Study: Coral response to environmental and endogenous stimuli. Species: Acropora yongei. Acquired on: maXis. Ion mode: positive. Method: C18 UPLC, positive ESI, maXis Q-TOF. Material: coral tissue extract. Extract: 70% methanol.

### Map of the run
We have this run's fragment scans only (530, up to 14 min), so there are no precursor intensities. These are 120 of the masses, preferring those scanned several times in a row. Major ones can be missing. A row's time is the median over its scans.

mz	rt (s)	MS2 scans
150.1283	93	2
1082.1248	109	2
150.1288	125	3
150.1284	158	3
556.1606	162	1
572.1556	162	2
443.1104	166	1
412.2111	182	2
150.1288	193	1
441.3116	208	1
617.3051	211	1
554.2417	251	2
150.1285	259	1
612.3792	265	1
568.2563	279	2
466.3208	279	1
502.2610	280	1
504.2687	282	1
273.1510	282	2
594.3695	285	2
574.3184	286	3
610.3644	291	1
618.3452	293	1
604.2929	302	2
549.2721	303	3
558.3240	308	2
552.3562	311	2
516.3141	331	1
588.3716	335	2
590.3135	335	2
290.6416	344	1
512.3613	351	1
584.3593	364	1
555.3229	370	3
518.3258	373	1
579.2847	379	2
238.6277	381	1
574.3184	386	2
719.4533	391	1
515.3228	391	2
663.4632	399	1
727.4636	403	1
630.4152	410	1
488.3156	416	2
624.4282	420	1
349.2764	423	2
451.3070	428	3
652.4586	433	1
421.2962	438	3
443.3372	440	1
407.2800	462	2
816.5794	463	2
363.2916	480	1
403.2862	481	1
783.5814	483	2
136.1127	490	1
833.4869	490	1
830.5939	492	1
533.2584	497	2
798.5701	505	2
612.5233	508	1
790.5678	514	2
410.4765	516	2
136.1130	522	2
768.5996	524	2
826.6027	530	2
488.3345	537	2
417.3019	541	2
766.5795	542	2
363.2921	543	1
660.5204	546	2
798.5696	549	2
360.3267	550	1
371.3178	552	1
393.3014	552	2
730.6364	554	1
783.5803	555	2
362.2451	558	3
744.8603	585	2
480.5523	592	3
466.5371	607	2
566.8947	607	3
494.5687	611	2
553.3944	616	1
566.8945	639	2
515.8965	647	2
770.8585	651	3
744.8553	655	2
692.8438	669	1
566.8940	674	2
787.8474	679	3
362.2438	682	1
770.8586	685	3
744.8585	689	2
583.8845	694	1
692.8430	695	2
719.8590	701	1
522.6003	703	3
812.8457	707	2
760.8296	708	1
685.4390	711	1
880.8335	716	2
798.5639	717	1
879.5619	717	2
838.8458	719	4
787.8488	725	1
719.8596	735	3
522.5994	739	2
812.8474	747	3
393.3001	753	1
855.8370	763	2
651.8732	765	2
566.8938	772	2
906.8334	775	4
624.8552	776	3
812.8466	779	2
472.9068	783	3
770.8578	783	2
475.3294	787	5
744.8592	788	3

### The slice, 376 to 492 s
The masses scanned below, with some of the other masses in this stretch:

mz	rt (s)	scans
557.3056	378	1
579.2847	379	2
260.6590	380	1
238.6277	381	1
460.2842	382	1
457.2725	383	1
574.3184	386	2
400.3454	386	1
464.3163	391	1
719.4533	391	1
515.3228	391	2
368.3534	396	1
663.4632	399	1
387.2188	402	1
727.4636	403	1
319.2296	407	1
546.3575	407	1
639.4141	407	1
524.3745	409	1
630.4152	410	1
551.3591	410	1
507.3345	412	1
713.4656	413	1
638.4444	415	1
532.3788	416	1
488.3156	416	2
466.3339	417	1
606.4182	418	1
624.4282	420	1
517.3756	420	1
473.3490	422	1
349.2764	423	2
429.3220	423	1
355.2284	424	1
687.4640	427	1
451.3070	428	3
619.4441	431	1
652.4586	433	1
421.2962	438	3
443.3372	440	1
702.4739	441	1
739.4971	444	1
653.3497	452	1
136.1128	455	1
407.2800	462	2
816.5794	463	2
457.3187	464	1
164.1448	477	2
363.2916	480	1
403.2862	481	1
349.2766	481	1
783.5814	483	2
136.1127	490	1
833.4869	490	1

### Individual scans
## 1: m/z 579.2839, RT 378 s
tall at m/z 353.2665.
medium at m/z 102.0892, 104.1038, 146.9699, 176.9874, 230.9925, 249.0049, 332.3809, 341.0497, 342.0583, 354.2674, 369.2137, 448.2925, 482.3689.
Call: A weak lead: SQMG 16:0, C25H48O11S, [M+Na]+.
Assigned peaks:
369.2137 C16H33O9+

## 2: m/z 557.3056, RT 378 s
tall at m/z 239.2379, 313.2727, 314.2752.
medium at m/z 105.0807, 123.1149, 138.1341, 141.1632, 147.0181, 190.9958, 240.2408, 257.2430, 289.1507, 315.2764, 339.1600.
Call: Comes out with scan 1, and together they fit one molecule, C25H48O11S, as [M+Na]+ there and [M+H]+ here. A weak lead: SQMG 16:0, C25H48O11S, [M+H]+. A better scan would help confirm this.
Assigned peaks:
123.1149 C9H15+
141.1632 C10H21+
239.2379 C16H31O+
313.2727 C19H37O3+

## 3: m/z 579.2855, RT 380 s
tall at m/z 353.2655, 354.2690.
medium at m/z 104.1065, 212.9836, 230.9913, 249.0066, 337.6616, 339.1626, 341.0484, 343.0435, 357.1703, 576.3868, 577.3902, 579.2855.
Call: A weak lead: SQMG 16:0, C25H48O11S, [M+Na]+. A better scan would help confirm this.
Assigned peaks:
341.0484 C9H18NaO10S+
357.1703 C16H30NaO5S+
579.2855 C25H48NaO11S+ (precursor)

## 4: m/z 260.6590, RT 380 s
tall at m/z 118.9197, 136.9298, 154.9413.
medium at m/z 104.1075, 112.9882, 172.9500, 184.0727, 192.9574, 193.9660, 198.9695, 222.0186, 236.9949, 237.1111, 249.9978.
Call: Reads as inorganic or metal-containing ion.

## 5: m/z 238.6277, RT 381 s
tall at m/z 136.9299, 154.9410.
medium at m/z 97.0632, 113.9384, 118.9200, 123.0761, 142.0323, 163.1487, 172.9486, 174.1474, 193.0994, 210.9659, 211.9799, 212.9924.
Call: Reads as inorganic or metal-containing ion. A better scan would help confirm this.

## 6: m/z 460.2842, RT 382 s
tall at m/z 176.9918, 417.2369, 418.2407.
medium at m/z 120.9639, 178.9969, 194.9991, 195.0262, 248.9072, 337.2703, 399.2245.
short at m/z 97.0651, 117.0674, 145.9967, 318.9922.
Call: A weak lead: LPE O-16:1, C21H44NO6P, [M+Na]+.
Assigned peaks:
97.0651 C6H9O+
145.9967 C2H6NNaO3P+
176.9918 C3H7NaO5P+
337.2703 C19H38NaO3+ (C2H6NO3P lost)
399.2245 C19H37NaO5P+ (C2H7NO lost)
417.2369 C19H39NaO6P+ (C2H5N lost)

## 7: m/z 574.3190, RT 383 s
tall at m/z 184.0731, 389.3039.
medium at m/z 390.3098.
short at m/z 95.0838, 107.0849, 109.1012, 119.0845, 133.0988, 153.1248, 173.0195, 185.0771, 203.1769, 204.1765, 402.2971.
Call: Ion formula probably C28H49NO9P+. A better scan would help confirm this.
Assigned peaks:
107.0849 C8H11+
109.1012 C8H13+
119.0845 C9H11+
173.0195 C3H10O6P+
184.0731 C5H15NO4P+
389.3039 C25H41O3+ (C3H8NO6P lost)

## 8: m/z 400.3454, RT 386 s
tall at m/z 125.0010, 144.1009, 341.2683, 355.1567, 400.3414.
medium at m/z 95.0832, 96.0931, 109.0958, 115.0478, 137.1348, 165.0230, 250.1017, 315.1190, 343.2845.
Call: Ion formula probably C23H46NO4+. Much of the strong signal is not assigned to this ion.

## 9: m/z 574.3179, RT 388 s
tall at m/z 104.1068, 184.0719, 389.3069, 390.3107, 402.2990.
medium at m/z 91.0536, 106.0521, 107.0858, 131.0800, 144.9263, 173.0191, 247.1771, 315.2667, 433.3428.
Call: Ion formula probably C28H49NO9P+. A better scan would help confirm this.
Assigned peaks:
91.0536 C7H7+
104.1068 C5H14NO+
107.0858 C8H11+
173.0191 C3H10O6P+
184.0719 C5H15NO4P+
315.2667 C22H35O+
389.3069 C25H41O3+ (C3H8NO6P lost)
390.3107 C21H45NO3P+ (C7H4O6 lost)
402.2990 C25H40NO3+ (C3H9O6P lost)

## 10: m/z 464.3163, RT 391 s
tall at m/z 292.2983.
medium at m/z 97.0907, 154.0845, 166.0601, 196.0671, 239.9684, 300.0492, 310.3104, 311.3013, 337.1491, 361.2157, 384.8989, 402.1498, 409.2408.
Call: Ion formula probably C23H47NO6P+. A better scan would help confirm this.

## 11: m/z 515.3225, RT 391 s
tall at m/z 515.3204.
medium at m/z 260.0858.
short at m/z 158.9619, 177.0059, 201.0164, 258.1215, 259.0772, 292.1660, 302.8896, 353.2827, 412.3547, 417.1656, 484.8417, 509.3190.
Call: Ion formula probably C25H48NaO9+. This ion alone may not settle the call.

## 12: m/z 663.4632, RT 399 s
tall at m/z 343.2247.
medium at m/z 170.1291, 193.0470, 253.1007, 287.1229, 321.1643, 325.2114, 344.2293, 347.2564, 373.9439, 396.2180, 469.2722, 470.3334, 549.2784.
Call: Ion formula probably C40H64NaO6+. A better scan would help confirm this.
Assigned peaks:
193.0470 C8H10NaO4+
287.1229 C15H20NaO4+
325.2114 C20H30NaO2+

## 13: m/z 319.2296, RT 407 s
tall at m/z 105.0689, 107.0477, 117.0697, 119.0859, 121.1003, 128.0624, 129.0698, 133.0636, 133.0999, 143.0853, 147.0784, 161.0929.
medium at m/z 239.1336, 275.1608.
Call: Ion formula probably C20H31O3+.
Assigned peaks:
105.0689 C8H9+
107.0477 C7H7O+
117.0697 C9H9+
119.0859 C9H11+
121.1003 C9H13+ (C11H18O3 lost)
129.0698 C10H9+ (C10H22O3 lost)
133.0636 C9H9O+ (C11H22O2 lost)
133.0999 C10H13+ (C10H18O3 lost)
143.0853 C11H11+ (C9H20O3 lost)
275.1608 C17H23O3+ (C3H8 lost)

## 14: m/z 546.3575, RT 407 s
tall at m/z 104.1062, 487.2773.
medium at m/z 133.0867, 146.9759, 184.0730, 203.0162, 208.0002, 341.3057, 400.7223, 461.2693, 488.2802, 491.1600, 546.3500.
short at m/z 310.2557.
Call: A weak lead: LPC 18:0, C26H54NO7P, [M+Na]+.
Assigned peaks:
104.1062 C5H14NO+
341.3057 C21H41O3+
487.2773 C23H45NaO7P+ (C3H9N lost)
546.3500 C26H54NNaO7P+ (precursor)

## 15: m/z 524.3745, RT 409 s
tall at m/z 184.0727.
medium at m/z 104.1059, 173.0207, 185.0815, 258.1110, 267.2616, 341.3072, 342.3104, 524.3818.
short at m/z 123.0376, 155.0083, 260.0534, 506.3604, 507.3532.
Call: Elutes with scan 14, and together they fit one molecule, C26H54NO7P, as [M+Na]+ there and [M+H]+ here. That would make the ion C26H55NO7P+.
Assigned peaks:
104.1059 C5H14NO+
173.0207 C3H10O6P+
184.0727 C5H15NO4P+
185.0815 C9H13O4+
341.3072 C21H41O3+ (C5H14NO4P lost)
506.3604 C26H53NO6P+ (H2O lost)

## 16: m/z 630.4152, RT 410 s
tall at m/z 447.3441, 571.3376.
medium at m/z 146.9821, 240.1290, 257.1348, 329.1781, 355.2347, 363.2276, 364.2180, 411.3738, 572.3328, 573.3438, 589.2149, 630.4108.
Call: A weak lead: PC 23:0, C31H62NO8P, [M+Na]+. This ion alone may not settle the call.
Assigned peaks:
146.9821 C2H5NaO4P+
364.2180 C15H36NNaO5P+
571.3376 C28H53NaO8P+ (C3H9N lost)
572.3328 C27H52NNaO8P+ (C4H10 lost)
630.4108 C31H62NNaO8P+ (precursor)

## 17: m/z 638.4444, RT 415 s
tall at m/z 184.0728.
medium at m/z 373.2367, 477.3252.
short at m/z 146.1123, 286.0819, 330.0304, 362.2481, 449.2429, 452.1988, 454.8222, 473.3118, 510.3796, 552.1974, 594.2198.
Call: A weak lead: PS O-26:0, C32H64NO9P, [M+H]+. A better scan would help confirm this.
Assigned peaks:
184.0728 C5H15NO4P+
286.0819 C12H17NO5P+
362.2481 C18H37NO4P+
373.2367 C16H38O7P+
510.3796 C29H52NO6+

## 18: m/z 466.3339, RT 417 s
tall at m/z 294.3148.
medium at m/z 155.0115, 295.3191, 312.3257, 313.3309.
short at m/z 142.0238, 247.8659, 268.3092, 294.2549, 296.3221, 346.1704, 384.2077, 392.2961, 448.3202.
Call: C23H49NO6P+; most likely C23H48NO6P as [M+H]+. No structure assigned. Likely class: Glycerophospholipids.
Assigned peaks:
294.3148 C20H40N+ (C3H9O6P lost)
312.3257 C20H42NO+ (C3H7O5P lost)
448.3202 C23H47NO5P+ (H2O lost)
Chance of each structure for C23H48NO6P [M+H]+:
CCCCCCCCC=CCCCCCCCCNCCOP(=O)(O)OCC(O)CO (in silico) 9%
not listed 91%

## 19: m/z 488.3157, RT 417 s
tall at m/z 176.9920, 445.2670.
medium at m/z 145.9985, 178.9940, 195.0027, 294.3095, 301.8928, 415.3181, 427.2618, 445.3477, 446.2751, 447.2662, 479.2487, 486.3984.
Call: Comes out with scan 18, and together they fit one molecule, C23H48NO6P, as [M+H]+ there and [M+Na]+ here. That would make the ion C23H48NNaO6P+.
Assigned peaks:
176.9920 C3H7NaO5P+
195.0027 C3H9NaO6P+
427.2618 C21H41NaO5P+ (C2H7NO lost)
445.2670 C21H43NaO6P+ (C2H5N lost)

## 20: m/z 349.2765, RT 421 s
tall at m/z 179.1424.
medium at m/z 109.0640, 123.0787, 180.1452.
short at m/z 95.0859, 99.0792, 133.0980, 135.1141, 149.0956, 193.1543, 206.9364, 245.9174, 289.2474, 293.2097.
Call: Ion formula probably C22H37O3+.
Assigned peaks:
109.0640 C7H9O+
123.0787 C8H11O+
179.1424 C12H19O+ (C10H18O2 lost)
293.2097 C18H29O3+ (C4H8 lost)
Chance of each structure for C22H36O3 [M+H]+:
12,15-Epoxy-13,14-dimethyleicosa-10,12,14-trienoic acid, CCCCCc1oc(C=CCCCCCCCCC(=O)O)c(C)c1C 14%
CCCC=Cc1oc(CCCCCCCCCCC(=O)O)c(C)c1C 3%
not listed 83%

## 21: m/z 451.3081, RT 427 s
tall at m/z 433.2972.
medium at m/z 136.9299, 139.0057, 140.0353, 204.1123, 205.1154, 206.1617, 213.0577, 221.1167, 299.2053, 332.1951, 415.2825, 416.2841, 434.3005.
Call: Ion formula probably C24H44NaO6+. A better scan would help confirm this. Much of the strong signal is not assigned to this ion.

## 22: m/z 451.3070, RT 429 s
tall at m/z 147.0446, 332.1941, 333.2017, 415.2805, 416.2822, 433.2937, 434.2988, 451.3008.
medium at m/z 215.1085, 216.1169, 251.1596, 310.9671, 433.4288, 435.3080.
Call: Ion formula probably C24H44NaO6+. A better scan would help confirm this.

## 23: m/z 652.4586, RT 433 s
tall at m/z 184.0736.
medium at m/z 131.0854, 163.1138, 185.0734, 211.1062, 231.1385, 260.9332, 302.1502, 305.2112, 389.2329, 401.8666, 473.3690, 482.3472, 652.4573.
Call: A weak lead: PC 25:0;O, C33H66NO9P, [M+H]+.
Assigned peaks:
131.0854 C10H11+
231.1385 C15H19O2+
305.2112 C19H29O3+
652.4573 C33H67NO9P+ (precursor)

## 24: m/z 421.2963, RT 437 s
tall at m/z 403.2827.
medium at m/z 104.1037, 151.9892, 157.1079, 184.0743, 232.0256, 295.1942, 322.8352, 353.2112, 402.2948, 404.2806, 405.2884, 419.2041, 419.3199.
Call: Ion formula probably C25H41O5+. A better scan would help confirm this. Much of the strong signal is not assigned to this ion.

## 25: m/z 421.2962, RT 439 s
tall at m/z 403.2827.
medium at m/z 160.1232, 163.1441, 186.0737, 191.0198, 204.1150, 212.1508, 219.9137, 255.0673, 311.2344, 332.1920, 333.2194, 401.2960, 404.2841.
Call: Ion formula probably C25H41O5+. A better scan would help confirm this.
Assigned peaks:
311.2344 C22H31O+
333.2194 C24H29O+
403.2827 C25H39O4+ (H2O lost)

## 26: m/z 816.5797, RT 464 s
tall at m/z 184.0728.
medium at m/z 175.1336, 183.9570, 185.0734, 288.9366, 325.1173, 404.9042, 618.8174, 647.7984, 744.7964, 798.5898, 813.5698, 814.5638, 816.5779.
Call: Ion formula probably C44H83NO10P+. A better scan would help confirm this.

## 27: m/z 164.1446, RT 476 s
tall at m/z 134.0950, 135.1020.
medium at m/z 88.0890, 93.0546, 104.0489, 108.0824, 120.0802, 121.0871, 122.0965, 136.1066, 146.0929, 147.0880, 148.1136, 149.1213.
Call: C11H18N+; most likely C11H17N as [M+H]+. No structure assigned.

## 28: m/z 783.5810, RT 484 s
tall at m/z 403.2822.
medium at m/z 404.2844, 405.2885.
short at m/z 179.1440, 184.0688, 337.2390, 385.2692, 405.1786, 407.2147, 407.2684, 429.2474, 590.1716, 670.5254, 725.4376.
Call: Ion formula probably C46H80NaO8+.
Assigned peaks:
405.2885 C21H41O7+

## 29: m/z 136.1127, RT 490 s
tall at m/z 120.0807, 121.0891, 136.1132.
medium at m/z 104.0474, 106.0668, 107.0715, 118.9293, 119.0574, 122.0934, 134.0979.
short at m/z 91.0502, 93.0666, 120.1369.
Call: Ion formula C9H14N+; adduct and structure open.
Assigned peaks:
106.0668 C7H8N+ (C2H6 lost)
120.0807 C8H10N+ (CH4 lost)
136.1132 C9H14N+ (precursor)

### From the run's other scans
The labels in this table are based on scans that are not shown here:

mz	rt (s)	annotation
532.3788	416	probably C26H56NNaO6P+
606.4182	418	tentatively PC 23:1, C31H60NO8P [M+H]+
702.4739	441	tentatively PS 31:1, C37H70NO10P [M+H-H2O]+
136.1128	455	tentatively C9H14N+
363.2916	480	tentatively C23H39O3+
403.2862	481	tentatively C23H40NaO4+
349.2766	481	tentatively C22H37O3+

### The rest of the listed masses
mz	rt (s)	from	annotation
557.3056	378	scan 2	tentatively SQMG 16:0, C25H48O11S [M+H]+
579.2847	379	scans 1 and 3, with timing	probably [M+Na]+ of the molecule that gives 557.3056 (tentatively SQMG 16:0)
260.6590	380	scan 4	probably an inorganic or metal-containing ion
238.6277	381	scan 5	probably an inorganic or metal-containing ion
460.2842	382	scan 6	tentatively LPE O-16:1, C21H44NO6P [M+Na]+
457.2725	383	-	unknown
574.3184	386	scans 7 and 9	tentatively C28H49NO9P+
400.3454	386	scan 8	tentatively C23H46NO4+ (the spectrum may be mixed)
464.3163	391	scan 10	tentatively C23H47NO6P+
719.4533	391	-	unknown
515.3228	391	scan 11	tentatively C25H48NaO9+
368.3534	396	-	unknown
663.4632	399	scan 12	tentatively C40H64NaO6+
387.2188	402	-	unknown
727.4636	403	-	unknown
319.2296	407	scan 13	tentatively C20H31O3+
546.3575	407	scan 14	tentatively LPC 18:0, C26H54NO7P [M+Na]+
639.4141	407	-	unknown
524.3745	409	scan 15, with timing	probably [M+H]+ of the molecule that gives 546.3575 (tentatively LPC 18:0)
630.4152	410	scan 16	tentatively PC 23:0, C31H62NO8P [M+Na]+
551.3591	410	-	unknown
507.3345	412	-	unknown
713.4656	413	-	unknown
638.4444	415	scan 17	tentatively PS O-26:0, C32H64NO9P [M+H]+
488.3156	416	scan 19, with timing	probably [M+Na]+ of the molecule that gives 466.3339 (C23H48NO6P)
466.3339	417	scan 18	probably C23H48NO6P [M+H]+
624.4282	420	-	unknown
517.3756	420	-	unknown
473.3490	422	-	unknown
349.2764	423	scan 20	tentatively C22H37O3+
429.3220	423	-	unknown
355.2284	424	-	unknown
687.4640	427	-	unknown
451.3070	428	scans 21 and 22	tentatively C24H44NaO6+ (the spectrum may be mixed)
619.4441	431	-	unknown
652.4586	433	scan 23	tentatively PC 25:0;O, C33H66NO9P [M+H]+
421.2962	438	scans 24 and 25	tentatively C25H41O5+ (the spectrum may be mixed)
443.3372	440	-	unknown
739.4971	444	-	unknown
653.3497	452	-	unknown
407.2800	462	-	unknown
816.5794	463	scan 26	tentatively C44H83NO10P+
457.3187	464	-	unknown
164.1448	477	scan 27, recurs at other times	probably C11H17N [M+H]+ (perhaps background, or a peak's tail)
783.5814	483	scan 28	tentatively C46H80NaO8+
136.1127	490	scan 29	C9H14N+
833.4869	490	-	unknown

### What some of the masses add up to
- At 378 s, 2 masses probably come from one molecule, tentatively SQMG 16:0 (C25H48O11S): 557.3056 [M+H]+ and 579.2847 [M+Na]+.
- At 407 s, 2 masses probably come from one molecule, tentatively LPC 18:0 (C26H54NO7P): 546.3575 [M+Na]+ and 524.3745 [M+H]+.
- At 417 s, 2 masses probably come from one molecule, C23H48NO6P: 466.3339 [M+H]+ and 488.3156 [M+Na]+.